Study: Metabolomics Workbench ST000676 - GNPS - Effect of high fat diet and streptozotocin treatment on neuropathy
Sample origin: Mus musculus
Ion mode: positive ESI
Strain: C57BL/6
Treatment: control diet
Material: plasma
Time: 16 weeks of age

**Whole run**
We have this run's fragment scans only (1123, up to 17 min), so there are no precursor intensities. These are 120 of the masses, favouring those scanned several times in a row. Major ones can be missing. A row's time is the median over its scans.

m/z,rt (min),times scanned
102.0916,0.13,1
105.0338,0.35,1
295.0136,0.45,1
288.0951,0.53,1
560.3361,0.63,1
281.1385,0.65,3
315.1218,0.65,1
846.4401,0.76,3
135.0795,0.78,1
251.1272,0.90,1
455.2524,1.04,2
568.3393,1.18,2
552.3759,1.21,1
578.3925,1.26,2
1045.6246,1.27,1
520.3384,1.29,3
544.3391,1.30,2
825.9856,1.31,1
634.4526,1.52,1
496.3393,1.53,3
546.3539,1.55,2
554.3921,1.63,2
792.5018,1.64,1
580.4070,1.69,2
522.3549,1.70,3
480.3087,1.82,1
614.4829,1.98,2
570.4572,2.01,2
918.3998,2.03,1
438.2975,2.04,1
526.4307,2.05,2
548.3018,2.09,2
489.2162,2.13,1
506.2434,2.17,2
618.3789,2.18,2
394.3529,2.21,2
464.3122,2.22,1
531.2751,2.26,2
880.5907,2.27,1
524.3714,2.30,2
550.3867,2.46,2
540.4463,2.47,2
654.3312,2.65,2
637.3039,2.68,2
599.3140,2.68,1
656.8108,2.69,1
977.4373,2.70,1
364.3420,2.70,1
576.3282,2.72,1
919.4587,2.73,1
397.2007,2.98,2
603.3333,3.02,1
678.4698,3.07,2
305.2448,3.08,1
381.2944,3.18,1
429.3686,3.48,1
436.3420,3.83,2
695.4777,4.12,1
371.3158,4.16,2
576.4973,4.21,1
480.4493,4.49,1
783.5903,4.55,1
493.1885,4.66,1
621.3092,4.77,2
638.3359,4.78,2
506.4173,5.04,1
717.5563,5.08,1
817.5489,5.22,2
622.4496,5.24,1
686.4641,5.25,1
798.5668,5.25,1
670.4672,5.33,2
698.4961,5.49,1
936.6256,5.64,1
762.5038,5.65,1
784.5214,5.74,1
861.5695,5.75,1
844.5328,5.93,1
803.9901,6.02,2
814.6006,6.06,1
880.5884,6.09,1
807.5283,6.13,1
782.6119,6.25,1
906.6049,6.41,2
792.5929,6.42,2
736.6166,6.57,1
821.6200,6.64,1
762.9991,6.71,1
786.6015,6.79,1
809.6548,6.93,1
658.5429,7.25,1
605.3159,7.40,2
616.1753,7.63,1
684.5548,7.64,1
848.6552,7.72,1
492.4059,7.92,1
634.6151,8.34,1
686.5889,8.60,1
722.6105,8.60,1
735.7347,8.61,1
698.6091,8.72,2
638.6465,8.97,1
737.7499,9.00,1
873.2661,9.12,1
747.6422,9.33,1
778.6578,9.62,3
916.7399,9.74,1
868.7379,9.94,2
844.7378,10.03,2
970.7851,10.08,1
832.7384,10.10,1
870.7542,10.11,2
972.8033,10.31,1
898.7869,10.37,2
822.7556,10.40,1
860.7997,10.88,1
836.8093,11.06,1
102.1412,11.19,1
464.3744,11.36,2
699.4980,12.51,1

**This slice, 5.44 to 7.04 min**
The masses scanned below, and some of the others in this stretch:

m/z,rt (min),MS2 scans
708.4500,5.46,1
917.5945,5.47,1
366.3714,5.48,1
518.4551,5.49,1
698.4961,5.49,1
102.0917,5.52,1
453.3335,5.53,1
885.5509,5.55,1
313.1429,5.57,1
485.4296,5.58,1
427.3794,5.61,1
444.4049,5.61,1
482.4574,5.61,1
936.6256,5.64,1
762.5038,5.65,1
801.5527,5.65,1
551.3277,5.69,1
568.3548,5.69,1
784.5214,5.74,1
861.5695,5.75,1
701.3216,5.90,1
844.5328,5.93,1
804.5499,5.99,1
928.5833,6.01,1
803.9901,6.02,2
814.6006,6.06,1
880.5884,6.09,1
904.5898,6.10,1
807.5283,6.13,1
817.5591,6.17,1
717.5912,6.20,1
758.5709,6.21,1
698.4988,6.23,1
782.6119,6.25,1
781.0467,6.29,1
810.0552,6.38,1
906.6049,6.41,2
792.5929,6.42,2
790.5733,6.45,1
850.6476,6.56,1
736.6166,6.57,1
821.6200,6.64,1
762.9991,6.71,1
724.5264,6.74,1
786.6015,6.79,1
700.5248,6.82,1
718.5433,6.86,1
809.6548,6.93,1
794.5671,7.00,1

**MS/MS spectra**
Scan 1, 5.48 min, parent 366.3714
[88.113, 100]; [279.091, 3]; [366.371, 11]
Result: Tentative composition C24H48NO+. Confidence 0.68.
Peak assignments: 366.371 C24H48NO+ (precursor); 88.113 C5H14N+

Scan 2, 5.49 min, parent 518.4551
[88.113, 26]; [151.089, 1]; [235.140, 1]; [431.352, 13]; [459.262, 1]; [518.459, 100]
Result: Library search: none. Tentative formulas, best first: C33H60NO3+, score 0.51. The first would be C33H59NO3 as [M+H]+. Under C33H60NO3+: peaks explained: 431.352 C28H47O3+, 88.113 C5H14N+.

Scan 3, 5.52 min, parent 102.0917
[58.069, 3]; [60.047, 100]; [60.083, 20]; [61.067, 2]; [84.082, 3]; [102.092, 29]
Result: Tentative composition C5H12NO+. Some main peaks are unassigned, so the spectrum may be mixed.

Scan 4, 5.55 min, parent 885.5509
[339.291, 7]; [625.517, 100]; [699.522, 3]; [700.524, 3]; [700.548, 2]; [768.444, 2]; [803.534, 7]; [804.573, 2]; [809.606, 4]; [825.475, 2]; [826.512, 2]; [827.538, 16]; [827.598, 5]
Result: Likely formula C47H81O13P ([M+H]+, ion C47H82O13P+). Confidence 0.82. Likely class: Glycerophospholipids.
Peak assignments: 827.538 C45H80O11P+ (C2H2O2 lost); 339.291 C21H39O3+

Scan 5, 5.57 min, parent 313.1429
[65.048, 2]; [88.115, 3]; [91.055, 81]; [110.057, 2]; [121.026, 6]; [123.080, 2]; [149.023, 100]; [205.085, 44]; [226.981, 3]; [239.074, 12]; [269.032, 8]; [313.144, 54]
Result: [M+H]+ of C19H20O4; probably Benzyl butyl phthalate, CCCCOC(=O)c1ccccc1C(=O)OCc1ccccc1 or a near isomer. Confidence 0.81. Likely class: Benzene and substituted derivatives.
Chance of each structure for C19H20O4 [M+H]+: Benzyl butyl phthalate, CCCCOC(=O)c1ccccc1C(=O)OCc1ccccc1 (0.45); something else (0.55)
Peak assignments: 313.144 C19H21O4+ (precursor); 205.085 C12H13O3+ (C7H8O lost); 149.023 C8H5O3+ (C11H16O lost); 91.055 C7H7+

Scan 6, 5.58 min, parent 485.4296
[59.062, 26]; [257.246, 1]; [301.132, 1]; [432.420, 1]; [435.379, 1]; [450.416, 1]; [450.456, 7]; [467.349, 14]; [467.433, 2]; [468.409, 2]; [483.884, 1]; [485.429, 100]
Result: Composition C28H57N2O4+; not identified further. This ion alone may not settle the call.

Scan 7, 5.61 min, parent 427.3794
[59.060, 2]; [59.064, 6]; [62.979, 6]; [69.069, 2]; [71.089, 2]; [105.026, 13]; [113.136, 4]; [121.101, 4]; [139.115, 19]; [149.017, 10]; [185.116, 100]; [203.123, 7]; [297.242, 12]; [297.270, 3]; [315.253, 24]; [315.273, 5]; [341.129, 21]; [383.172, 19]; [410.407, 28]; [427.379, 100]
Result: Composition C26H51O4+; not identified further. This ion alone may not settle the call.

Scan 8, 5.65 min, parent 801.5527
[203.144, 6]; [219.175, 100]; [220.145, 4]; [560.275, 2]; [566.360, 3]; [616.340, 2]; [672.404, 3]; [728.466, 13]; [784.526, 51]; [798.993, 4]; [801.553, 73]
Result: Tentatively Irganox 3114, CC(C)(C)c1cc(Cn2c(=O)n(Cc3cc(C(C)(C)C)c(O)c(C(C)(C)C)c3)c(=O)n(Cc3cc(C(C)(C)C)c(O)c(C(C)(C)C)c3)c2=O)cc(C(C)(C)C)c1O (C48H69N3O6, [M+NH4]+). Confidence 0.66. Likely class: Benzene and substituted derivatives.
Chance of each structure for C48H69N3O6 [M+NH4]+: Irganox 3114, CC(C)(C)c1cc(Cn2c(=O)n(Cc3cc(C(C)(C)C)c(O)c(C(C)(C)C)c3)c(=O)n(Cc3cc(C(C)(C)C)c(O)c(C(C)(C)C)c3)c2=O)cc(C(C)(C)C)c1O (0.66); something else (0.34)
Peak assignments: 801.553 C48H73N4O6+ (precursor); 784.526 C48H70N3O6+ (NH3 lost); 728.466 C44H62N3O6+ (C4H11N lost); 220.145 C12H18N3O+; 219.175 C15H23O+; 203.144 C14H19O+

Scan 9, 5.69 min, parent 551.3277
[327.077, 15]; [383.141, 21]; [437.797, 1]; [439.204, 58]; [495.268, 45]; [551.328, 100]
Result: Tentatively bis(2,4-ditert-butylphenyl) phenyl phosphate, CC(C)(C)c1ccc(OP(=O)(Oc2ccccc2)Oc2ccc(C(C)(C)C)cc2C(C)(C)C)c(C(C)(C)C)c1 (C34H47O4P, [M+H]+). Confidence 0.55. Likely class: Organic phosphoric acids and derivatives.
Chance of each structure for C34H47O4P [M+H]+: bis(2,4-ditert-butylphenyl) phenyl phosphate, CC(C)(C)c1ccc(OP(=O)(Oc2ccccc2)Oc2ccc(C(C)(C)C)cc2C(C)(C)C)c(C(C)(C)C)c1 (0.55); something else (0.45)
Peak assignments: 551.328 C34H48O4P+ (precursor); 495.268 C30H40O4P+ (C4H8 lost); 439.204 C26H32O4P+ (C8H16 lost); 383.141 C22H24O4P+ (C12H24 lost); 327.077 C18H16O4P+

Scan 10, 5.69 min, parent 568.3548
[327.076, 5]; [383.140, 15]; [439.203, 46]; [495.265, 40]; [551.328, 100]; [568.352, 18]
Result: Appears at about the same time as scan 9, and the two masses fit one molecule, C34H47O4P, as [M+H]+ there and [M+NH4]+ here. The ion is then C34H51NO4P+.
Chance of each structure for C34H47O4P [M+NH4]+: bis(2,4-ditert-butylphenyl) phenyl phosphate, CC(C)(C)c1ccc(OP(=O)(Oc2ccccc2)Oc2ccc(C(C)(C)C)cc2C(C)(C)C)c(C(C)(C)C)c1 (0.22); CC(C)(C)c1ccc(OP(=O)(Oc2ccc(C(C)(C)C)cc2)Oc2ccc(C(C)(C)C)cc2C(C)(C)C)cc1 (in silico) (0.12); something else (0.66)
Peak assignments: 568.352 C34H51NO4P+ (precursor); 551.328 C34H48O4P+ (NH3 lost); 495.265 C30H40O4P+ (C4H11N lost); 439.203 C26H32O4P+ (C8H19N lost); 383.140 C22H24O4P+ (C12H27N lost); 327.076 C18H16O4P+

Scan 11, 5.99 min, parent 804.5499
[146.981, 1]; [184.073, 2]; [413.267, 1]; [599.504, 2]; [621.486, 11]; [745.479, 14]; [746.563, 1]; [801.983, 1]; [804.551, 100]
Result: Likely formula C44H80NO8P ([M+Na]+, ion C44H80NNaO8P+). Confidence 0.74. Likely class: Glycerophospholipids.
Peak assignments: 804.551 C44H80NNaO8P+ (precursor); 745.479 C41H71NaO8P+ (C3H9N lost); 146.981 C2H5NaO4P+

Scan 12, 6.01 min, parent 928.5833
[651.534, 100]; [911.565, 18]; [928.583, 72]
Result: A weak lead: PI 40:6, C49H83O13P, [M+NH4]+. Confidence 0.58.
Peak assignments: 928.583 C49H87NO13P+ (precursor); 911.565 C49H84O13P+ (NH3 lost)

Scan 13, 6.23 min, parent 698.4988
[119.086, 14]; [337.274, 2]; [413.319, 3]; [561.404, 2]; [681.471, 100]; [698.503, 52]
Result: Tentative composition C42H68NO7+. Confidence 0.58.
Chance of each structure for C42H64O7 [M+NH4]+: CCCCCCCCCCCCCCCCCC(=O)OCC(O)C1OC(c2ccc(C)c(C)c2)OC2COC(c3ccc(C)c(C)c3)OC21 (0.14); something else (0.86)
Peak assignments: 698.503 C42H68NO7+ (precursor); 681.471 C42H65O7+ (NH3 lost); 119.086 C9H11+

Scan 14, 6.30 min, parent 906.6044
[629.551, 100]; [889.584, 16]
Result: A weak lead: PI 38:3, C47H85O13P, [M+NH4]+. Confidence 0.50.
Peak assignments: 889.584 C47H86O13P+ (NH3 lost); 629.551 C41H73O4+

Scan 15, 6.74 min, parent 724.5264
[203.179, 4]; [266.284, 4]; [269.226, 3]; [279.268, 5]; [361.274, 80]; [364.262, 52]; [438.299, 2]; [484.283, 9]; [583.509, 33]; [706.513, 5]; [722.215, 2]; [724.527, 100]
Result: A weak lead: PE O-36:5, C41H74NO7P, [M+H]+. Confidence 0.59.
Peak assignments: 724.527 C41H75NO7P+ (precursor); 706.513 C41H73NO6P+ (H2O lost); 583.509 C39H67O3+ (C2H8NO4P lost); 484.283 C25H43NO6P+; 361.274 C23H37O3+; 279.268 C19H35O+; 269.226 C20H29+; 266.284 C18H36N+; 203.179 C15H23+

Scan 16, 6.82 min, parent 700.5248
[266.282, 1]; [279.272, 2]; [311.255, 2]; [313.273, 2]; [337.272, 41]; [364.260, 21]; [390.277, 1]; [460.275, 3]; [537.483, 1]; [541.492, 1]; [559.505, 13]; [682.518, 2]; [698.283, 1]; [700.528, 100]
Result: A weak lead: PE O-34:3, C39H74NO7P, [M+H]+. Confidence 0.57.
Peak assignments: 700.528 C39H75NO7P+ (precursor); 682.518 C39H73NO6P+ (H2O lost); 559.505 C37H67O3+ (C2H8NO4P lost); 364.260 C18H39NO4P+; 337.272 C21H37O3+; 313.273 C19H37O3+

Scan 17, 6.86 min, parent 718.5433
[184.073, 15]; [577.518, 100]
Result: Tentative composition C39H77NO8P+. Confidence 0.80. Likely class: Glycerophospholipids.
Peak assignments: 577.518 C37H69O4+ (C2H8NO4P lost); 184.073 C5H15NO4P+

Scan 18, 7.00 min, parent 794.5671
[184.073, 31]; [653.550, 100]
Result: Composition C45H81NO8P+; not identified further. Confidence 0.91. Likely class: Glycerophospholipids.
Peak assignments: 653.550 C43H73O4+ (C2H8NO4P lost); 184.073 C5H15NO4P+

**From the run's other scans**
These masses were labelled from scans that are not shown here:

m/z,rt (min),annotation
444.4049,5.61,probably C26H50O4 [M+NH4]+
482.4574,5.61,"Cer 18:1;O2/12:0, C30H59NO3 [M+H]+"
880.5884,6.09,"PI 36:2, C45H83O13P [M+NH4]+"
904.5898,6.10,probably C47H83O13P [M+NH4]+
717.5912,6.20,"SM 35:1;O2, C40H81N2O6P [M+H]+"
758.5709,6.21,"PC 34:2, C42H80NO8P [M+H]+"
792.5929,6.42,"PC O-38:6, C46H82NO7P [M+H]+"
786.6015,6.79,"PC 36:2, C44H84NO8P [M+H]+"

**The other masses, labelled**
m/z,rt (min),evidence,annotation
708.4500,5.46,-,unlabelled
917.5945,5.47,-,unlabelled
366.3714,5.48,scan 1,tentatively C24H48NO+
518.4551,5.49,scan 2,unlabelled
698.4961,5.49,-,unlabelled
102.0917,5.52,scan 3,tentatively C5H12NO+ (the spectrum may be mixed)
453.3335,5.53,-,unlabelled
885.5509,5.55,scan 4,probably C47H81O13P [M+H]+
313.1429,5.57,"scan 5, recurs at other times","likely Benzyl butyl phthalate or an isomer, C19H20O4 [M+H]+, usually a lab contaminant (perhaps background, or a peak's tail)"
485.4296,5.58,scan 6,probably C28H57N2O4+
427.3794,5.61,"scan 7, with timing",probably [M+H]+ of the molecule that gives 444.4049 (C26H50O4)
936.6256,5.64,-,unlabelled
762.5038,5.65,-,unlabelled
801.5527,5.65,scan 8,"tentatively Irganox 3114, C48H69N3O6 [M+NH4]+, usually a lab contaminant"
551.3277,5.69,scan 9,"tentatively bis(2,4-ditert-butylphenyl) phenyl phosphate, C34H47O4P [M+H]+, usually a lab contaminant"
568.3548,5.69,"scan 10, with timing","probably [M+NH4]+ of the molecule that gives 551.3277 (tentatively bis(2,4-ditert-butylphenyl) phenyl phosphate), usually a lab contaminant"
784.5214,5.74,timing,"probably [M+H]+ of the molecule that gives 801.5527 (tentatively Irganox 3114), usually a lab contaminant"
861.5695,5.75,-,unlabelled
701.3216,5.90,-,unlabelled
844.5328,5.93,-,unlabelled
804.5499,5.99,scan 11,probably C44H80NO8P [M+Na]+
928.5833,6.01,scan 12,"tentatively PI 40:6, C49H83O13P [M+NH4]+"
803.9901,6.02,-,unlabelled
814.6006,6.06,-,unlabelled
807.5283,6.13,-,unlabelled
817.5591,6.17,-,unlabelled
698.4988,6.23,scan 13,tentatively C42H68NO7+
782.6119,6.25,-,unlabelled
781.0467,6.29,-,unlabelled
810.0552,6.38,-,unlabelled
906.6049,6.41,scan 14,"tentatively PI 38:3, C47H85O13P [M+NH4]+"
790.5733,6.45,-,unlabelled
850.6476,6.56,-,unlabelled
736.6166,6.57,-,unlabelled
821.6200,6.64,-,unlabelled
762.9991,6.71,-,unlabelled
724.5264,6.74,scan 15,"tentatively PE O-36:5, C41H74NO7P [M+H]+"
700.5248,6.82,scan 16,"tentatively PE O-34:3, C39H74NO7P [M+H]+"
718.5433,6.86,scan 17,tentatively C39H77NO8P+
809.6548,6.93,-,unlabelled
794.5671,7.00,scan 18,C45H81NO8P+

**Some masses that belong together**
- At 5.61 min, 2 masses probably come from one molecule, C26H50O4: 444.4049 [M+NH4]+ and 427.3794 [M+H]+.
- At 5.65 min, 2 masses probably come from one molecule, tentatively Irganox 3114 (C48H69N3O6), usually a lab contaminant: 801.5527 [M+NH4]+ and 784.5214 [M+H]+.
- At 5.69 min, 2 masses probably come from one molecule, tentatively bis(2,4-ditert-butylphenyl) phenyl phosphate (C34H47O4P), usually a lab contaminant: 551.3277 [M+H]+ and 568.3548 [M+NH4]+.